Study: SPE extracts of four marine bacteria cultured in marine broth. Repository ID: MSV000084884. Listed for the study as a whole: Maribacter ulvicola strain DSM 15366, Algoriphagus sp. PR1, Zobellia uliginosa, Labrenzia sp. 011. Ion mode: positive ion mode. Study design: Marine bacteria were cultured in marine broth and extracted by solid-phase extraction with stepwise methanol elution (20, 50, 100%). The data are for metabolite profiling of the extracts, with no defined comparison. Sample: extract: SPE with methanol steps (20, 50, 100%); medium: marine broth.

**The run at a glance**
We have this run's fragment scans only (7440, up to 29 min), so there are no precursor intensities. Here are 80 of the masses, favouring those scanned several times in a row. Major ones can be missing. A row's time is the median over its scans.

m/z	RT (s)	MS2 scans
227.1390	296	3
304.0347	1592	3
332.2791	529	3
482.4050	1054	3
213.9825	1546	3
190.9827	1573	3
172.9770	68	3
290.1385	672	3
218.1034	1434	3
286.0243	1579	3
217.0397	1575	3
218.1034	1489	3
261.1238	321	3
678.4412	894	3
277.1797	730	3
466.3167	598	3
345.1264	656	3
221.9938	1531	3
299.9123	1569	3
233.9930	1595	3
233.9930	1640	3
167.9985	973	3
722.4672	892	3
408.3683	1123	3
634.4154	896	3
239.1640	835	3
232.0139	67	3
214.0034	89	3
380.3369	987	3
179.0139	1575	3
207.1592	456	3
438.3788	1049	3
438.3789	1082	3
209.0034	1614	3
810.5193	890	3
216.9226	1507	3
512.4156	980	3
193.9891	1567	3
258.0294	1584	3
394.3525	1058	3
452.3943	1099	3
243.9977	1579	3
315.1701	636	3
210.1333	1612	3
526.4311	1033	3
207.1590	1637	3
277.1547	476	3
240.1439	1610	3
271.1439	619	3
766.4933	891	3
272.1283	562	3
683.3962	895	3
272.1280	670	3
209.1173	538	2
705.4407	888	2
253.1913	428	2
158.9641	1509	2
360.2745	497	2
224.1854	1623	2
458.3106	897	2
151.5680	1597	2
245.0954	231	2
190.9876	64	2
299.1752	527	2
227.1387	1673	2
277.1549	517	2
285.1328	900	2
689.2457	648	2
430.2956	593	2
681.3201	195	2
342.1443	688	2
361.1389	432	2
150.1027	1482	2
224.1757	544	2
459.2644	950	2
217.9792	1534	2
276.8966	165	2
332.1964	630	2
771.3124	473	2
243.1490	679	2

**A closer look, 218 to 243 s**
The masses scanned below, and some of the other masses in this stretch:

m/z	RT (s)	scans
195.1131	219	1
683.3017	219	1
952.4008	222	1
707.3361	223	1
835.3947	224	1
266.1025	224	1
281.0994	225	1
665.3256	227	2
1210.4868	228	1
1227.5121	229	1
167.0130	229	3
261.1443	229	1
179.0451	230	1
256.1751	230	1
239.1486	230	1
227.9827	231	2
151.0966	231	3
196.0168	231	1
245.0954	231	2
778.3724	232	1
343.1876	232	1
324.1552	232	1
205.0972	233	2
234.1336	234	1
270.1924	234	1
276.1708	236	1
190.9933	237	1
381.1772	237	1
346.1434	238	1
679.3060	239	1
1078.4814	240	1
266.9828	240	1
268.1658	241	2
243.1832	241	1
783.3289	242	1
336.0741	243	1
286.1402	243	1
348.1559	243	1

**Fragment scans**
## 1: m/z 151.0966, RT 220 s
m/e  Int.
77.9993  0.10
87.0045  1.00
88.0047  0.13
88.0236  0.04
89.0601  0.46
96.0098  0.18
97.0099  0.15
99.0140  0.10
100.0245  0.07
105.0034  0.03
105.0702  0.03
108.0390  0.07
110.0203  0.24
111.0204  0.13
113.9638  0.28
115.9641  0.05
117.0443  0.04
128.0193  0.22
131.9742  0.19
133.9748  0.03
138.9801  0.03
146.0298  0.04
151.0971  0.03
Composition C6H15O4+; not identified further. Much of the strong signal is not assigned to this ion.

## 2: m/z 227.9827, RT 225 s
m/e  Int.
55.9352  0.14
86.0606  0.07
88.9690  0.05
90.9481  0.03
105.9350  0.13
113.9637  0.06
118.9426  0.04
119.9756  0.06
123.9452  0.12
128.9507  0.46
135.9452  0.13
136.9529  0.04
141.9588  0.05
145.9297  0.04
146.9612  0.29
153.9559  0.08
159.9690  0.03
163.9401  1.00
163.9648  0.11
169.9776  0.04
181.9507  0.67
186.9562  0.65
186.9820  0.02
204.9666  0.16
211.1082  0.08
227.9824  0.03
Reads as inorganic or metal-containing ion.

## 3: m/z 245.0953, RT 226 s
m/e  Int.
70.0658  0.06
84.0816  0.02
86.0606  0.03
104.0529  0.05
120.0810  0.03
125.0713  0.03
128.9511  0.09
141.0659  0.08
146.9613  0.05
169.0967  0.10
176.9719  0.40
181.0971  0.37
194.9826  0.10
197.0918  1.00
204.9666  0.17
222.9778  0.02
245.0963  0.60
Best ion formula, uncertain: C10H17N2O3S+.
Ranked candidates for C10H16N2O3S [M+H]+:
CSCCC1NC(=O)C2CC(O)CN2C1=O 0.31
Cyclo(L-Pro-OMet), C[S+]([O-])CCC1NC(=O)C2CCCN2C1=O 0.05
CSCCC1N=C(O)C2CCC(O)N2C1=O (in silico) 0.03
other 0.61
Peak assignments:
245.0963: C10H17N2O3S+ precursor
197.0918: C9H13N2O3+ (CH4S lost)
181.0971: C9H13N2O2+ (CH4OS lost)
169.0967: C8H13N2O2+ (C2H4OS lost)
141.0659: C6H9N2O2+
104.0529: C4H10NS+
70.0658: C4H8N+

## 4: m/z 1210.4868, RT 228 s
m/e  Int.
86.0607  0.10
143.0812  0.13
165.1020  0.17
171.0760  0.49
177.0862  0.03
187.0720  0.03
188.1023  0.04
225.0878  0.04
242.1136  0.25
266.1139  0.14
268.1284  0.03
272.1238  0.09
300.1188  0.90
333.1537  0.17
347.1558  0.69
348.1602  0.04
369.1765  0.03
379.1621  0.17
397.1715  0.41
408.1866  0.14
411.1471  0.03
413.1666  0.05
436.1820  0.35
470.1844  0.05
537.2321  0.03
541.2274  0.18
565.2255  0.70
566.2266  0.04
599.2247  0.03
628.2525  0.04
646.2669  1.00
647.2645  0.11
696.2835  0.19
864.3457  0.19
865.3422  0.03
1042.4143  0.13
Small ions: 171.0760 C7H11N2O3+, 143.0812 C6H11N2O2+, 86.0607 C4H8NO+. No confident formula. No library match.

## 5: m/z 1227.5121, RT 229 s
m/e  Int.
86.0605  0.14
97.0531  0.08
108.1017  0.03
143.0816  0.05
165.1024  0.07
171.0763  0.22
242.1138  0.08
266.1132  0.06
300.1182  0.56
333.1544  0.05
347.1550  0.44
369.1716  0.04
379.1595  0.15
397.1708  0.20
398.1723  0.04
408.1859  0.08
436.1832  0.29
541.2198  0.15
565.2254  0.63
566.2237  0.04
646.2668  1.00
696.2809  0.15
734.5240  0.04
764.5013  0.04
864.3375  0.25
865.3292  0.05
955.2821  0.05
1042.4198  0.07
Small ions: 171.0763 C7H11N2O3+, 165.1024 C9H13N2O+, 86.0605 C4H8NO+. No confident formula. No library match.

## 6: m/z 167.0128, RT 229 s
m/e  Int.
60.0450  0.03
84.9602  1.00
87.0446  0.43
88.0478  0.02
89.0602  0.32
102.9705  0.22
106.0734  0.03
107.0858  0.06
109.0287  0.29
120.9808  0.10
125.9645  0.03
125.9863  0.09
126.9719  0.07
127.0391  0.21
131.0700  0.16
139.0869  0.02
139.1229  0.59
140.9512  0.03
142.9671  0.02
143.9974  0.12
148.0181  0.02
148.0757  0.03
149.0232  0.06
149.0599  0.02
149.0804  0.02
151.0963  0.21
Small ions: 87.0446 C4H7O2+. No confident formula. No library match.

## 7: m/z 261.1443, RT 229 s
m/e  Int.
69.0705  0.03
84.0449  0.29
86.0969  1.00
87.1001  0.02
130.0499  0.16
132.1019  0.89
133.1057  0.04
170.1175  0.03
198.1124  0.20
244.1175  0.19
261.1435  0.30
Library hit: gamma-Glutamylleucine; C11H20N2O5; [M+H]+; CC(C)CC(NC(=O)CCC(N)C(=O)O)C(=O)O. A positional isomer or stereoisomer could give the same spectrum. Belongs to Organic acids and derivatives / Carboxylic acids and derivatives.
Peak assignments:
261.1435: C11H21N2O5+ precursor
244.1175: C11H18NO5+ (NH3 lost)
198.1124: C10H16NO3+ (CH5NO2 lost)
170.1175: C9H16NO2+ (C2H5NO3 lost)
132.1019: C6H14NO2+
130.0499: C5H8NO3+
86.0969: C5H12N+
84.0449: C4H6NO+

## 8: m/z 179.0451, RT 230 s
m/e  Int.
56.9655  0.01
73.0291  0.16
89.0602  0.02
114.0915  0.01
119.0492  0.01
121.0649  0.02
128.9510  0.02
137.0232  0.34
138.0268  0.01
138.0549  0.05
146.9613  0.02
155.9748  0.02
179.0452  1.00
Small ions: 73.0291 C3H5O2+. No confident formula. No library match.

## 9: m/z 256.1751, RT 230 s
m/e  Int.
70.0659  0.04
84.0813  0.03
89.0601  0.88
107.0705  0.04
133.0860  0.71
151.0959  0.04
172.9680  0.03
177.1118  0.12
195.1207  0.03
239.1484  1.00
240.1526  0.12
C10H22O6, seen as [M+NH4]+; assigned to pentaethylene glycol, OCCOCCOCCOCCOCCO. Class: Organooxygen compounds.
Ranked candidates for C10H22O6 [M+NH4]+:
pentaethylene glycol, OCCOCCOCCOCCOCCO 0.91
other 0.09
Peak assignments:
239.1484: C10H23O6+ (NH3 lost)
177.1118: C8H17O4+ (piece *CCOCCOCCOCCO)
151.0959: C6H15O4+ (piece *OCCOCCOCCO)
133.0860: C6H13O3+ (piece *CCOCCOCCO)
89.0601: C4H9O2+ (piece *CCOCCO)

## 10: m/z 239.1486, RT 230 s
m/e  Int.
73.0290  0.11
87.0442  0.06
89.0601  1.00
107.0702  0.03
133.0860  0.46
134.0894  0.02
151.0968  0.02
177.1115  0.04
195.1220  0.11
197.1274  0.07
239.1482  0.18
Elutes with scan 9, and together they fit one molecule, C10H22O6, as [M+NH4]+ there and [M+H]+ here. The ion is then C10H23O6+.
Peak assignments:
239.1482: C10H23O6+ precursor
195.1220: C8H19O5+ (C2H4O lost)
133.0860: C6H13O3+
89.0601: C4H9O2+
87.0442: C4H7O2+
73.0290: C3H5O2+

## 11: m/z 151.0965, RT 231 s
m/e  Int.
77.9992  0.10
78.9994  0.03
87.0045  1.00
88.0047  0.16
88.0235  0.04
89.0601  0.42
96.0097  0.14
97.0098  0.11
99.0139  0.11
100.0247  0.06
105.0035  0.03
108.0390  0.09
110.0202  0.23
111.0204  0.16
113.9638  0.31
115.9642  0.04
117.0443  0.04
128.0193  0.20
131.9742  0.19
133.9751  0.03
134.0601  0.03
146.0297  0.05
Best ion formula, uncertain: C6H15O4+. Much of the strong signal is not assigned to this ion.

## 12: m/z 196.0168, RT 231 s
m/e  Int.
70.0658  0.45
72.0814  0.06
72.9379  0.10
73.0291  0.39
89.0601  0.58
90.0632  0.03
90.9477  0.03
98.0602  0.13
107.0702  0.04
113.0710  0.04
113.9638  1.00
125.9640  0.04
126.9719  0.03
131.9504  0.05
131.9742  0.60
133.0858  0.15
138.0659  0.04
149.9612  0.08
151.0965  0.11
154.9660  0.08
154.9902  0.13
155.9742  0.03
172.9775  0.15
Likely iron adduct ion: FeC6H10N3O+.

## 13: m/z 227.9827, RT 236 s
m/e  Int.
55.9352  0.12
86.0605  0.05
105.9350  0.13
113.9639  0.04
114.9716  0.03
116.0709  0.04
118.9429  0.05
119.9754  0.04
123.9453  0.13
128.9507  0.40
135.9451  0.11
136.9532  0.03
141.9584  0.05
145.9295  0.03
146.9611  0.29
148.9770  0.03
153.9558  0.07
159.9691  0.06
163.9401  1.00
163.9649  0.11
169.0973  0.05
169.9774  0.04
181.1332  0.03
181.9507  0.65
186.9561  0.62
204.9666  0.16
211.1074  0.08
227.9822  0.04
Reads as inorganic or metal-containing ion.

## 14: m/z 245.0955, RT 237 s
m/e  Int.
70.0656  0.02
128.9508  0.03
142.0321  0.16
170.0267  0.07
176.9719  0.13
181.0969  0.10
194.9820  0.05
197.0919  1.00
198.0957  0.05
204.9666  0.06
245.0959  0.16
Best ion formula, uncertain: C10H17N2O3S+.
Ranked candidates for C10H16N2O3S [M+H]+:
CSCCC1NC(=O)C2CC(O)CN2C1=O 0.31
Cyclo(L-Pro-OMet), C[S+]([O-])CCC1NC(=O)C2CCCN2C1=O 0.05
CSCCC1N=C(O)C2CCC(O)N2C1=O (in silico) 0.03
other 0.61
Peak assignments:
245.0959: C10H17N2O3S+ precursor
197.0919: C9H13N2O3+ (CH4S lost)
181.0969: C9H13N2O2+ (CH4OS lost)
170.0267: C7H8NO2S+ (C3H9NO lost)
142.0321: C6H8NOS+

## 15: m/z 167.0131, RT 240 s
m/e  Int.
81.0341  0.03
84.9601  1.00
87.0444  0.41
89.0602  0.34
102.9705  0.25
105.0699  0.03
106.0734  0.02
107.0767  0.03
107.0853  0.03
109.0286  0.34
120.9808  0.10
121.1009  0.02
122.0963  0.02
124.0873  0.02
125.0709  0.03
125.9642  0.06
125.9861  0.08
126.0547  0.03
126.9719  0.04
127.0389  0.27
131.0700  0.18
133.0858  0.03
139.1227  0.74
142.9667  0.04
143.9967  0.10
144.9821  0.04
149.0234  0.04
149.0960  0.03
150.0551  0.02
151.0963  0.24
No confident formula. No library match.

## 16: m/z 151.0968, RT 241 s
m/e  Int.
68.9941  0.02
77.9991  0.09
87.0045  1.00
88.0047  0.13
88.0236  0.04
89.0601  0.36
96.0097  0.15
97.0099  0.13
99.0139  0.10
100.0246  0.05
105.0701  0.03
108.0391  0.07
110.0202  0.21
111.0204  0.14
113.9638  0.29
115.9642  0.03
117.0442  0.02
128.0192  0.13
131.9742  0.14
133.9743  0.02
Best ion formula, uncertain: C6H15O4+. Much of the strong signal is not assigned to this ion.

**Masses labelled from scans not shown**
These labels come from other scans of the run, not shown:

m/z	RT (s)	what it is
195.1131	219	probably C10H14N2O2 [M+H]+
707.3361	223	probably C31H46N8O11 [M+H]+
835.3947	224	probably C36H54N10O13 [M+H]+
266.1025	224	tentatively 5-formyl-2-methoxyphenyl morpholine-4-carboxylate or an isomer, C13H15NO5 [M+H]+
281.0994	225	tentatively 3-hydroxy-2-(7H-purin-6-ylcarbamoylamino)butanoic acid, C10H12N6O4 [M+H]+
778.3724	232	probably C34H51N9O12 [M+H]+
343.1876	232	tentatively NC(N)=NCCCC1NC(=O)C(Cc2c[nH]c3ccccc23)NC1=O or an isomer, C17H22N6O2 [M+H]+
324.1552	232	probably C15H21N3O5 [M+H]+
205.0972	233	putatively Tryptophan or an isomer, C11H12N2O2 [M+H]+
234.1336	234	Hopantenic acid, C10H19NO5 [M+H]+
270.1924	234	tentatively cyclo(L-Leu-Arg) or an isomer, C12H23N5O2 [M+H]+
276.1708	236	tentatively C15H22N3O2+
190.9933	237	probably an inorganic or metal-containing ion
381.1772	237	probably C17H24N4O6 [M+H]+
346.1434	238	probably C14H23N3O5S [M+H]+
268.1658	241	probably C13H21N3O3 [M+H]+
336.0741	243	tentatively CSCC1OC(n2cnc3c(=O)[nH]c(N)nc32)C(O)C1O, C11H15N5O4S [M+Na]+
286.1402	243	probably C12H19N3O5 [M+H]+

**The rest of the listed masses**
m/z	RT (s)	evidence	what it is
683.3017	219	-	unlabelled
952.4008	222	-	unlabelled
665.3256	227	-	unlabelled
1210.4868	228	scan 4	unlabelled
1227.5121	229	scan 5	unlabelled
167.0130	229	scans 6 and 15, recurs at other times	unlabelled (perhaps background, or a peak's tail)
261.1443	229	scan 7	putatively gamma-Glutamylleucine or an isomer, C11H20N2O5 [M+H]+
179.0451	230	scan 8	unlabelled
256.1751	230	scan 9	pentaethylene glycol, C10H22O6 [M+NH4]+, usually a lab contaminant
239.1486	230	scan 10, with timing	probably [M+H]+ of the molecule that gives 256.1751 (pentaethylene glycol), usually a lab contaminant
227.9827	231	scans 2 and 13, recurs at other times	probably an inorganic or metal-containing ion (perhaps background, or a peak's tail)
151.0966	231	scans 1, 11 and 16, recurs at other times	probably C6H15O4+ (the spectrum may be mixed) (perhaps background, or a peak's tail)
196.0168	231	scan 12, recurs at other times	probably an iron adduct ion (perhaps background, or a peak's tail)
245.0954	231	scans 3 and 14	tentatively C10H17N2O3S+
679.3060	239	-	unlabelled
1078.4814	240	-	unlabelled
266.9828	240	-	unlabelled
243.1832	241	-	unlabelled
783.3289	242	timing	probably [2M+Na]+ of the molecule that gives 381.1772 (C17H24N4O6)
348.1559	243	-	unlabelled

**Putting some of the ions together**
- At 230 s, 2 masses probably come from one molecule, pentaethylene glycol (C10H22O6), usually a lab contaminant: 256.1751 [M+NH4]+ and 239.1486 [M+H]+.
- At 237 s, 2 masses probably come from one molecule, C17H24N4O6: 381.1772 [M+H]+ and 783.3289 [2M+Na]+.